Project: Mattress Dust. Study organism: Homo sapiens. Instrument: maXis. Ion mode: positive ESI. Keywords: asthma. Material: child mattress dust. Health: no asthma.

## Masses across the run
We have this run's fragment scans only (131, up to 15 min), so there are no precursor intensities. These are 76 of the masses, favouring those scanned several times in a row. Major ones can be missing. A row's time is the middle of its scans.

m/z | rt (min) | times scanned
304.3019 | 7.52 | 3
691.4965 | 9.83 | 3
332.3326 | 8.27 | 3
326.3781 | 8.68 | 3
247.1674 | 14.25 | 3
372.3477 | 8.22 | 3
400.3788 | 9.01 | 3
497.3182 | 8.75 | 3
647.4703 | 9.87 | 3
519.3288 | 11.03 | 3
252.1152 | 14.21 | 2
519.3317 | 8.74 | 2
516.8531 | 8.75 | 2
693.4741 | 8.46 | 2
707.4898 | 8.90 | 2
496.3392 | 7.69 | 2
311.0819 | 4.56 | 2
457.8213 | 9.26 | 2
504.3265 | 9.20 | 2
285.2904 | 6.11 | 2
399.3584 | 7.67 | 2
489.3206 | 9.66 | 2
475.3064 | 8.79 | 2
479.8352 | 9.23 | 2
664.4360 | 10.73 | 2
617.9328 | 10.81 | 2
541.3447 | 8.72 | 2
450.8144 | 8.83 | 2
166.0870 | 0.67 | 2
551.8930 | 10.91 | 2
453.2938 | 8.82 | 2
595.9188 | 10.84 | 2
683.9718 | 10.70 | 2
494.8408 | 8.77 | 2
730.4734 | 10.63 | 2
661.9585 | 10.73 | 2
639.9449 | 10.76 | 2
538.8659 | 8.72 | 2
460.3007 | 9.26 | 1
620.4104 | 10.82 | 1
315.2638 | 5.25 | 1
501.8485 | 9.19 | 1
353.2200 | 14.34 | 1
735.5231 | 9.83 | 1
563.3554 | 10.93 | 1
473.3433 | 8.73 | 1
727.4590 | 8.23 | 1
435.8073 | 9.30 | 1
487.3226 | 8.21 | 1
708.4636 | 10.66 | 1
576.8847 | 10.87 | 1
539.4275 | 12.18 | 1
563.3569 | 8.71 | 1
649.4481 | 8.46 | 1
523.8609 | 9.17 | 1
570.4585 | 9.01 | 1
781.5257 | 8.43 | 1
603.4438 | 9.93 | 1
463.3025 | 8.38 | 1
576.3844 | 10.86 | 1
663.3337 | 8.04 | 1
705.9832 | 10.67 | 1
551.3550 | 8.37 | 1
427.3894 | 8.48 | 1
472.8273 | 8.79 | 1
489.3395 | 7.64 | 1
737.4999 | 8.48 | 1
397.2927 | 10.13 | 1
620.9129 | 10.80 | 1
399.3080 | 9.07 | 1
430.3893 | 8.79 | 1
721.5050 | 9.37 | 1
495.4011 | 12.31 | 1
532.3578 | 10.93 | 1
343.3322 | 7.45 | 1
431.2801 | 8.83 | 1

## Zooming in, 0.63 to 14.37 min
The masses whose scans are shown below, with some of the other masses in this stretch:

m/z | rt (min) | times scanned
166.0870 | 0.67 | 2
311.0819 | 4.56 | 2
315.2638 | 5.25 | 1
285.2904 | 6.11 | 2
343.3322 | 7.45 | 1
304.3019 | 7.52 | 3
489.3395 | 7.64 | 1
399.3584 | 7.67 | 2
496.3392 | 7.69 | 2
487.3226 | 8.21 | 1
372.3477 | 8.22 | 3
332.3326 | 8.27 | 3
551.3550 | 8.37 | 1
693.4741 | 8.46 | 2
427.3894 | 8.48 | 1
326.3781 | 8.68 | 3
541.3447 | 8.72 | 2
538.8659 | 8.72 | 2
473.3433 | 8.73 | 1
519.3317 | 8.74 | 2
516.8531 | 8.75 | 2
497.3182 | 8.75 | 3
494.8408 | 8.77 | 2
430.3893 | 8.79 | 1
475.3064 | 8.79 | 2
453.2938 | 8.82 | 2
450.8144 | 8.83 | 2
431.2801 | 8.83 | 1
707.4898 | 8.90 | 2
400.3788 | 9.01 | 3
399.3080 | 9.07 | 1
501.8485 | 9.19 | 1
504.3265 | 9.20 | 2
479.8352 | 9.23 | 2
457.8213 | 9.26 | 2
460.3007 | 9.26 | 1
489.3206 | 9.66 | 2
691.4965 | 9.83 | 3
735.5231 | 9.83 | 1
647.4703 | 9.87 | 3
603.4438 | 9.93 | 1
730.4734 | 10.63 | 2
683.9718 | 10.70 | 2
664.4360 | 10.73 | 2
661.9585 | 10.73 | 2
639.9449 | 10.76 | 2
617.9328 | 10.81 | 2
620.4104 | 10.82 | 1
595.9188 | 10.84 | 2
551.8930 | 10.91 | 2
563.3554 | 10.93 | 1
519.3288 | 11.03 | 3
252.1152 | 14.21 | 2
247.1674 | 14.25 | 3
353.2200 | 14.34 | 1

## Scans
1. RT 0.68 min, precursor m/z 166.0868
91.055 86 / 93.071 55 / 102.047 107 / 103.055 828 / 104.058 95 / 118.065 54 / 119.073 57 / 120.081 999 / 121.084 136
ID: Tentatively Phenylalanine, NC(Cc1ccccc1)C(=O)O or a related isomer (C9H11NO2, [M+H]+).
Possible structures for C9H11NO2 [M+H]+ (probability): Phenylalanine, NC(Cc1ccccc1)C(=O)O, p=36%; something else, p=64%
Peak formulas, by exact mass: 91.055 = C7H7+; 93.071 = C7H9+; 103.055 = C8H7+; 118.065 = C8H8N+; 120.081 = C8H10N+

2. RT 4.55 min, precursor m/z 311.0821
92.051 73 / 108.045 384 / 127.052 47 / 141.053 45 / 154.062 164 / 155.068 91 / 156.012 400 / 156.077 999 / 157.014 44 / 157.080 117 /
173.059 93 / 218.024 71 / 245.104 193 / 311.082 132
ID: [M+H]+ of C12H14N4O4S, probably Sulfadimethoxine, COc1cc(NS(=O)(=O)c2ccc(N)cc2)nc(OC)n1. Likely class: Benzene and substituted derivatives.
Possible structures for C12H14N4O4S [M+H]+ (probability): Sulfadimethoxine, COc1cc(NS(=O)(=O)c2ccc(N)cc2)nc(OC)n1, p=79%; sulphamoprine, COc1cc(OC)nc(NS(=O)(=O)c2ccc(N)cc2)n1, p=9%; Sulfadoxine, COc1ncnc(NS(=O)(=O)c2ccc(N)cc2)c1OC, p=5%; something else, p=7%
Peak formulas, by exact mass: 92.051 = C6H6N+; 108.045 = C6H6NO+; 127.052 = C10H7+; 141.053 = C7H9O3+; 154.062 = C6H8N3O2+; 156.012 = C6H6NO2S+; 156.077 = C6H10N3O2+; 245.104 = C12H13N4O2+; 311.082 = C12H15N4O4S+ (precursor)

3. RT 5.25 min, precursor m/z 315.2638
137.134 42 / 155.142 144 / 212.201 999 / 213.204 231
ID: Tentatively 2-[3-(decanoylamino)propyl-dimethylazaniumyl]acetate, CCCCCCCCCC(=O)NCCC[N+](C)(C)CC(=O)[O-] (C17H34N2O3, [M+H]+).
Possible structures for C17H34N2O3 [M+H]+ (probability): 2-[3-(decanoylamino)propyl-dimethylazaniumyl]acetate, CCCCCCCCCC(=O)NCCC[N+](C)(C)CC(=O)[O-], p=54%; something else, p=46%
Peak formulas, by exact mass: 137.134 = C10H17+; 155.142 = C10H19O+; 212.201 = C13H26NO+

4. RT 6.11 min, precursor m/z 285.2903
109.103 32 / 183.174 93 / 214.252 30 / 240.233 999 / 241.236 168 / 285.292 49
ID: [M+H]+ of C17H36N2O; probably N-[3-(Dimethylamino)propyl]dodecanamide, CCCCCCCCCCCC(=O)NCCCN(C)C or a near isomer. Likely class: Fatty Acyls.
Peak formulas, by exact mass: 183.174 = C12H23O+; 240.233 = C15H30NO+; 285.292 = C17H37N2O+ (precursor)

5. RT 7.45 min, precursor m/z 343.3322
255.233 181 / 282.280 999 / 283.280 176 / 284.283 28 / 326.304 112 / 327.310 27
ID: C20H43N2O2+; most likely C20H42N2O2 as [M+H]+. No structure assigned.
Peak formulas, by exact mass: 255.233 = C16H31O2+; 282.280 = C18H36NO+; 326.304 = C20H40NO2+

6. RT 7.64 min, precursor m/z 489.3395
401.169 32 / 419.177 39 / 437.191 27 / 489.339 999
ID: Tentative composition C24H50NaO8+. Another ion of the same compound would help confirm this.

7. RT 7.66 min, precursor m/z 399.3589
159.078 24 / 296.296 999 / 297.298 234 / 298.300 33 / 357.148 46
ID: [M+H]+ of C23H46N2O3; probably pendecamaine, CCCCCCCCCCCCCCCC(=O)NCCC[N+](C)(C)CC(=O)[O-] or a near isomer. Likely class: Carboxylic acids and derivatives.
Peak formulas, by exact mass: 296.296 = C19H38NO+

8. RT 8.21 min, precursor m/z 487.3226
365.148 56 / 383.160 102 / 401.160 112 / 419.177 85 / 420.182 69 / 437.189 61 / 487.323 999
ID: Tentative composition C24H48NaO8+. Another ion of the same compound would help confirm this.

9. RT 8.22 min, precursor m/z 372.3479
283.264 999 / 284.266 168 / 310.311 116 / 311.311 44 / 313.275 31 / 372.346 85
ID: C22H46NO3+; most likely C22H45NO3 as [M+H]+. No structure assigned.
Possible structures for C22H46NO3 [M]+ (probability): 2-hexadecanoyloxyethyl-(2-hydroxyethyl)-dimethylazanium, CCCCCCCCCCCCCCCC(=O)OCC[N+](C)(C)CCO, p=11%; something else, p=89%
Peak formulas, by exact mass: 283.264 = C18H35O2+; 310.311 = C20H40NO+; 372.346 = C22H46NO3+ (precursor)

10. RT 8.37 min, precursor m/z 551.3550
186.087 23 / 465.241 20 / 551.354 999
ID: Tentative composition C31H51O8+. This scan alone may not settle the call.

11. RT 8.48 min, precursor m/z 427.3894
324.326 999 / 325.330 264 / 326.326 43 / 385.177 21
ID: Tentatively carboxymethyl-dimethyl-[3-(octadecanoylamino)propyl]azanium, CCCCCCCCCCCCCCCCCC(=O)NCCC[N+](C)(C)CC(=O)[O-] or a related isomer (C25H50N2O3, [M+H]+).
Peak formulas, by exact mass: 324.326 = C21H42NO+

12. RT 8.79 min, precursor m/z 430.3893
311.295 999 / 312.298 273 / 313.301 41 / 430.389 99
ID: Tentatively bis(2-hydroxyethyl)-methyl-(2-octadecanoyloxyethyl)azanium, CCCCCCCCCCCCCCCCCC(=O)OCC[N+](C)(CCO)CCO or a related isomer (C25H52NO4, [M]+).
Peak formulas, by exact mass: 311.295 = C20H39O2+; 430.389 = C25H52NO4+ (precursor)

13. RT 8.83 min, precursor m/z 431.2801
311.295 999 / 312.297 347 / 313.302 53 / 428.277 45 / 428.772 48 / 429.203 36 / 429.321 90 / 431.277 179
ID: Ion formula C26H39O5+; adduct and structure open. This scan alone may not settle the call.

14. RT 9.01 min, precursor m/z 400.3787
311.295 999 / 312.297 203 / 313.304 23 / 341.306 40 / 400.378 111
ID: Tentatively 2-hydroxyethyl-dimethyl-(2-octadecanoyloxyethyl)azanium, CCCCCCCCCCCCCCCCCC(=O)OCC[N+](C)(C)CCO or a related isomer (C24H50NO3, [M]+).
Peak formulas, by exact mass: 311.295 = C20H39O2+; 400.378 = C24H50NO3+ (precursor)

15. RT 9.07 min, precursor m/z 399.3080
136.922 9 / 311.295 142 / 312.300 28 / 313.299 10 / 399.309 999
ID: Tentatively 2-[2-[2-(2-tridecan-7-yloxyethoxy)ethoxy]ethoxy]ethanol, CCCCCCC(CCCCCC)OCCOCCOCCOCCO or a related isomer (C21H44O5, [M+Na]+). Likely class: Organooxygen compounds. Another ion of the same compound would help confirm this.
Peak formulas, by exact mass: 311.295 = C20H39O2+; 399.309 = C21H44NaO5+ (precursor)

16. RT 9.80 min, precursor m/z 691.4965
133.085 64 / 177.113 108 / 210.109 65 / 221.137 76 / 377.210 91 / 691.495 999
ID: C35H72NaO11+; most likely C35H72O11 as [M+Na]+. No structure assigned. Another ion of the same compound would help confirm this.
Peak formulas, by exact mass: 221.137 = C10H21O5+; 691.495 = C35H72NaO11+ (precursor)

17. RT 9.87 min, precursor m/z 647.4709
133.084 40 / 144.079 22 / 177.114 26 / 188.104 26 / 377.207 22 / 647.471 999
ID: C33H68NaO10+; most likely C33H68O10 as [M+Na]+. No structure assigned. This scan alone may not settle the call.
Possible structures for C33H68O10 [M+Na]+ (probability): CCCCCCCCCCCCCCCOCCOCCOCCOCCOCCOCCOCCOCCOCCO, p=15%; CCCCCCCCCCCCOCC(C)OCC(C)OCC(C)OCCOCCOCCOCCOCCOCCO, p=6%; CCCCCCCCCCCCCOCCOCCOCCOCCOCCOCCOCCOCCOCCOCC, p=5%; something else, p=74%

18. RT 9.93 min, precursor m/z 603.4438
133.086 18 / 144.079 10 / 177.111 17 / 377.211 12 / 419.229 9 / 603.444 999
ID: C31H64NaO9+; most likely C31H64O9 as [M+Na]+. No structure assigned.
Possible structures for C31H64O9 [M+Na]+ (probability): CCCCCCCCCCCCCOCCOCCOCCOCCOCCOCCOCCOCCOCC, p=16%; CCCCCCCCCCCCCCCOCCOCCOCCOCCOCCOCCOCCOCCO, p=5%; CCCCCCCCCCCCOCC(C)OCC(C)OCC(C)OCCOCCOCCOCCOCCO, p=4%; something else, p=75%
Peak formulas, by exact mass: 377.211 = C16H34NaO8+; 419.229 = C18H36NaO9+; 603.444 = C31H64NaO9+ (precursor)

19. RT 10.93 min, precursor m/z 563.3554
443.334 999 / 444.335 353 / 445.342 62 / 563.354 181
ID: Tentative composition C30H52NaO8+.
Possible structures for C30H52O8 [M+Na]+ (probability): CCCCCCCCCCCCCOCCOCCOCCOCCOCCOC(=O)c1ccccc1O (in silico), p=14%; something else, p=86%

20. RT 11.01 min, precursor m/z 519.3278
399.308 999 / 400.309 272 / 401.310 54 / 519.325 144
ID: C28H48NaO7+; most likely C28H48O7 as [M+Na]+. No structure assigned.
Possible structures for C28H48O7 [M+Na]+ (probability): CCCCCCCCCCCCCOCCOCCOCCOCCOC(=O)c1ccccc1O (in silico), p=12%; something else, p=88%

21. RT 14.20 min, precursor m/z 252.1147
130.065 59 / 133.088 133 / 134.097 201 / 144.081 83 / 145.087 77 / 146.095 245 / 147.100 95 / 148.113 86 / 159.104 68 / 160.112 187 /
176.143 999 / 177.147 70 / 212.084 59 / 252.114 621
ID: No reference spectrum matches. Ranked ion formulas (unconfirmed): C14H19ClNO+, score 0.35.

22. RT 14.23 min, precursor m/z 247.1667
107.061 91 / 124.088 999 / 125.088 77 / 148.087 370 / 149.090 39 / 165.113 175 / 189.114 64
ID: Tentative composition C12H19N6+.
Peak formulas, by exact mass: 107.061 = C6H7N2+; 124.088 = C6H10N3+; 148.087 = C8H10N3+; 165.113 = C8H13N4+; 189.114 = C10H13N4+

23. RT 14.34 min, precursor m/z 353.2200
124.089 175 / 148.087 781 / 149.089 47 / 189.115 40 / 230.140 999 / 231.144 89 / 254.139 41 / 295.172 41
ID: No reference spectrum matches. Ranked ion formulas (unconfirmed): C22H29N2O2+, score 0.27.

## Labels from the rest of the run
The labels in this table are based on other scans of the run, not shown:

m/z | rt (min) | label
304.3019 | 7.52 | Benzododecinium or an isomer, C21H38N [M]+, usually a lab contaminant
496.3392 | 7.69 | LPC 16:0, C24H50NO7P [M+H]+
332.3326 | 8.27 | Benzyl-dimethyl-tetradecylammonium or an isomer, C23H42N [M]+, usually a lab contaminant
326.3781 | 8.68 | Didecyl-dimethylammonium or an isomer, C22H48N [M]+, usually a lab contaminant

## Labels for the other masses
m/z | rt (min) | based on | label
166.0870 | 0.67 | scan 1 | tentatively Phenylalanine or an isomer, C9H11NO2 [M+H]+
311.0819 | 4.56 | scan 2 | likely Sulfadimethoxine, C12H14N4O4S [M+H]+, often an added standard
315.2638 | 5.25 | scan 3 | tentatively 2-[3-(decanoylamino)propyl-dimethylazaniumyl]acetate, C17H34N2O3 [M+H]+, usually a lab contaminant
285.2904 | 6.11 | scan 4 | likely N-[3-(Dimethylamino)propyl]dodecanamide or an isomer, C17H36N2O [M+H]+, usually a lab contaminant
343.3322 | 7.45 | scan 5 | probably C20H42N2O2 [M+H]+
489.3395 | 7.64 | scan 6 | tentatively C24H50NaO8+
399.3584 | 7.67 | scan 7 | likely pendecamaine or an isomer, C23H46N2O3 [M+H]+, usually a lab contaminant
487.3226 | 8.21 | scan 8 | tentatively C24H48NaO8+
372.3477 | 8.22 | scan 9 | probably C22H45NO3 [M+H]+
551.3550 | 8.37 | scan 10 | tentatively C31H51O8+
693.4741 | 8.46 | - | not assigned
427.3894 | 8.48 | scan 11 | tentatively carboxymethyl-dimethyl-[3-(octadecanoylamino)propyl]azanium or an isomer, C25H50N2O3 [M+H]+, usually a lab contaminant
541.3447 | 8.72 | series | probably an ethoxylated polymer, in a series with steps of C2H4O
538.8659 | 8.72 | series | probably an ethoxylated polymer, in a series with steps of C2H4O
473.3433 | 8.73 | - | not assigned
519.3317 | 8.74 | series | probably an ethoxylated polymer, in a series with steps of C2H4O
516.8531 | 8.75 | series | probably an ethoxylated polymer, in a series with steps of C2H4O
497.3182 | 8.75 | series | probably an ethoxylated polymer, in a series with steps of C2H4O
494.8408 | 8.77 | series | probably an ethoxylated polymer, in a series with steps of C2H4O
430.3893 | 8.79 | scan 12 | tentatively bis(2-hydroxyethyl)-methyl-(2-octadecanoyloxyethyl)azanium or an isomer, C25H52NO4 [M]+, usually a lab contaminant
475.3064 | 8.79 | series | probably an ethoxylated polymer, in a series with steps of C2H4O
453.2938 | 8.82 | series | probably an ethoxylated polymer, in a series with steps of C2H4O
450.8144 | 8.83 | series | probably an ethoxylated polymer, in a series with steps of C2H4O
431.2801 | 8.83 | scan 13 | probably C26H39O5+, in a PEG-type series, so probably a contaminant
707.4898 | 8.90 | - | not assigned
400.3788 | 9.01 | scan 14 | tentatively 2-hydroxyethyl-dimethyl-(2-octadecanoyloxyethyl)azanium or an isomer, C24H50NO3 [M]+, usually a lab contaminant
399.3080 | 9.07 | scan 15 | tentatively 2-[2-[2-(2-tridecan-7-yloxyethoxy)ethoxy]ethoxy]ethanol or an isomer, C21H44O5 [M+Na]+, usually a lab contaminant
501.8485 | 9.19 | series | probably an ethoxylated polymer, in a series with steps of C2H4O
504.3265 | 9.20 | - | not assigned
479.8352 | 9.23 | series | probably an ethoxylated polymer, in a series with steps of C2H4O
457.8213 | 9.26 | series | probably an ethoxylated polymer, in a series with steps of C2H4O
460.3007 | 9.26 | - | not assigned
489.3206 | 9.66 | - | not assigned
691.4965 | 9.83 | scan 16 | probably C35H72O11 [M+Na]+
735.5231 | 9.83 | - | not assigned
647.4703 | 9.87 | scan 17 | probably C33H68O10 [M+Na]+
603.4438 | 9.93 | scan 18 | probably C31H64O9 [M+Na]+
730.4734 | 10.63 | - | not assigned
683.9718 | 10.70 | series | probably an ethoxylated polymer, in a series with steps of C2H4O
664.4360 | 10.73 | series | probably an ethoxylated polymer, in a series with steps of C2H4O
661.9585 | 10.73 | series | probably an ethoxylated polymer, in a series with steps of C2H4O
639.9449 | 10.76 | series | probably an ethoxylated polymer, in a series with steps of C2H4O
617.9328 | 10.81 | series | probably an ethoxylated polymer, in a series with steps of C2H4O
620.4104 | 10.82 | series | probably an ethoxylated polymer, in a series with steps of C2H4O
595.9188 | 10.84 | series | probably an ethoxylated polymer, in a series with steps of C2H4O
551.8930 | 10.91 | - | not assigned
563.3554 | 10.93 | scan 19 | tentatively C30H52NaO8+
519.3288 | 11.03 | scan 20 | probably C28H48O7 [M+Na]+
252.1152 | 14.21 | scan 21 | not assigned
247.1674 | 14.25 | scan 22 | tentatively C12H19N6+
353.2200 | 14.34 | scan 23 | not assigned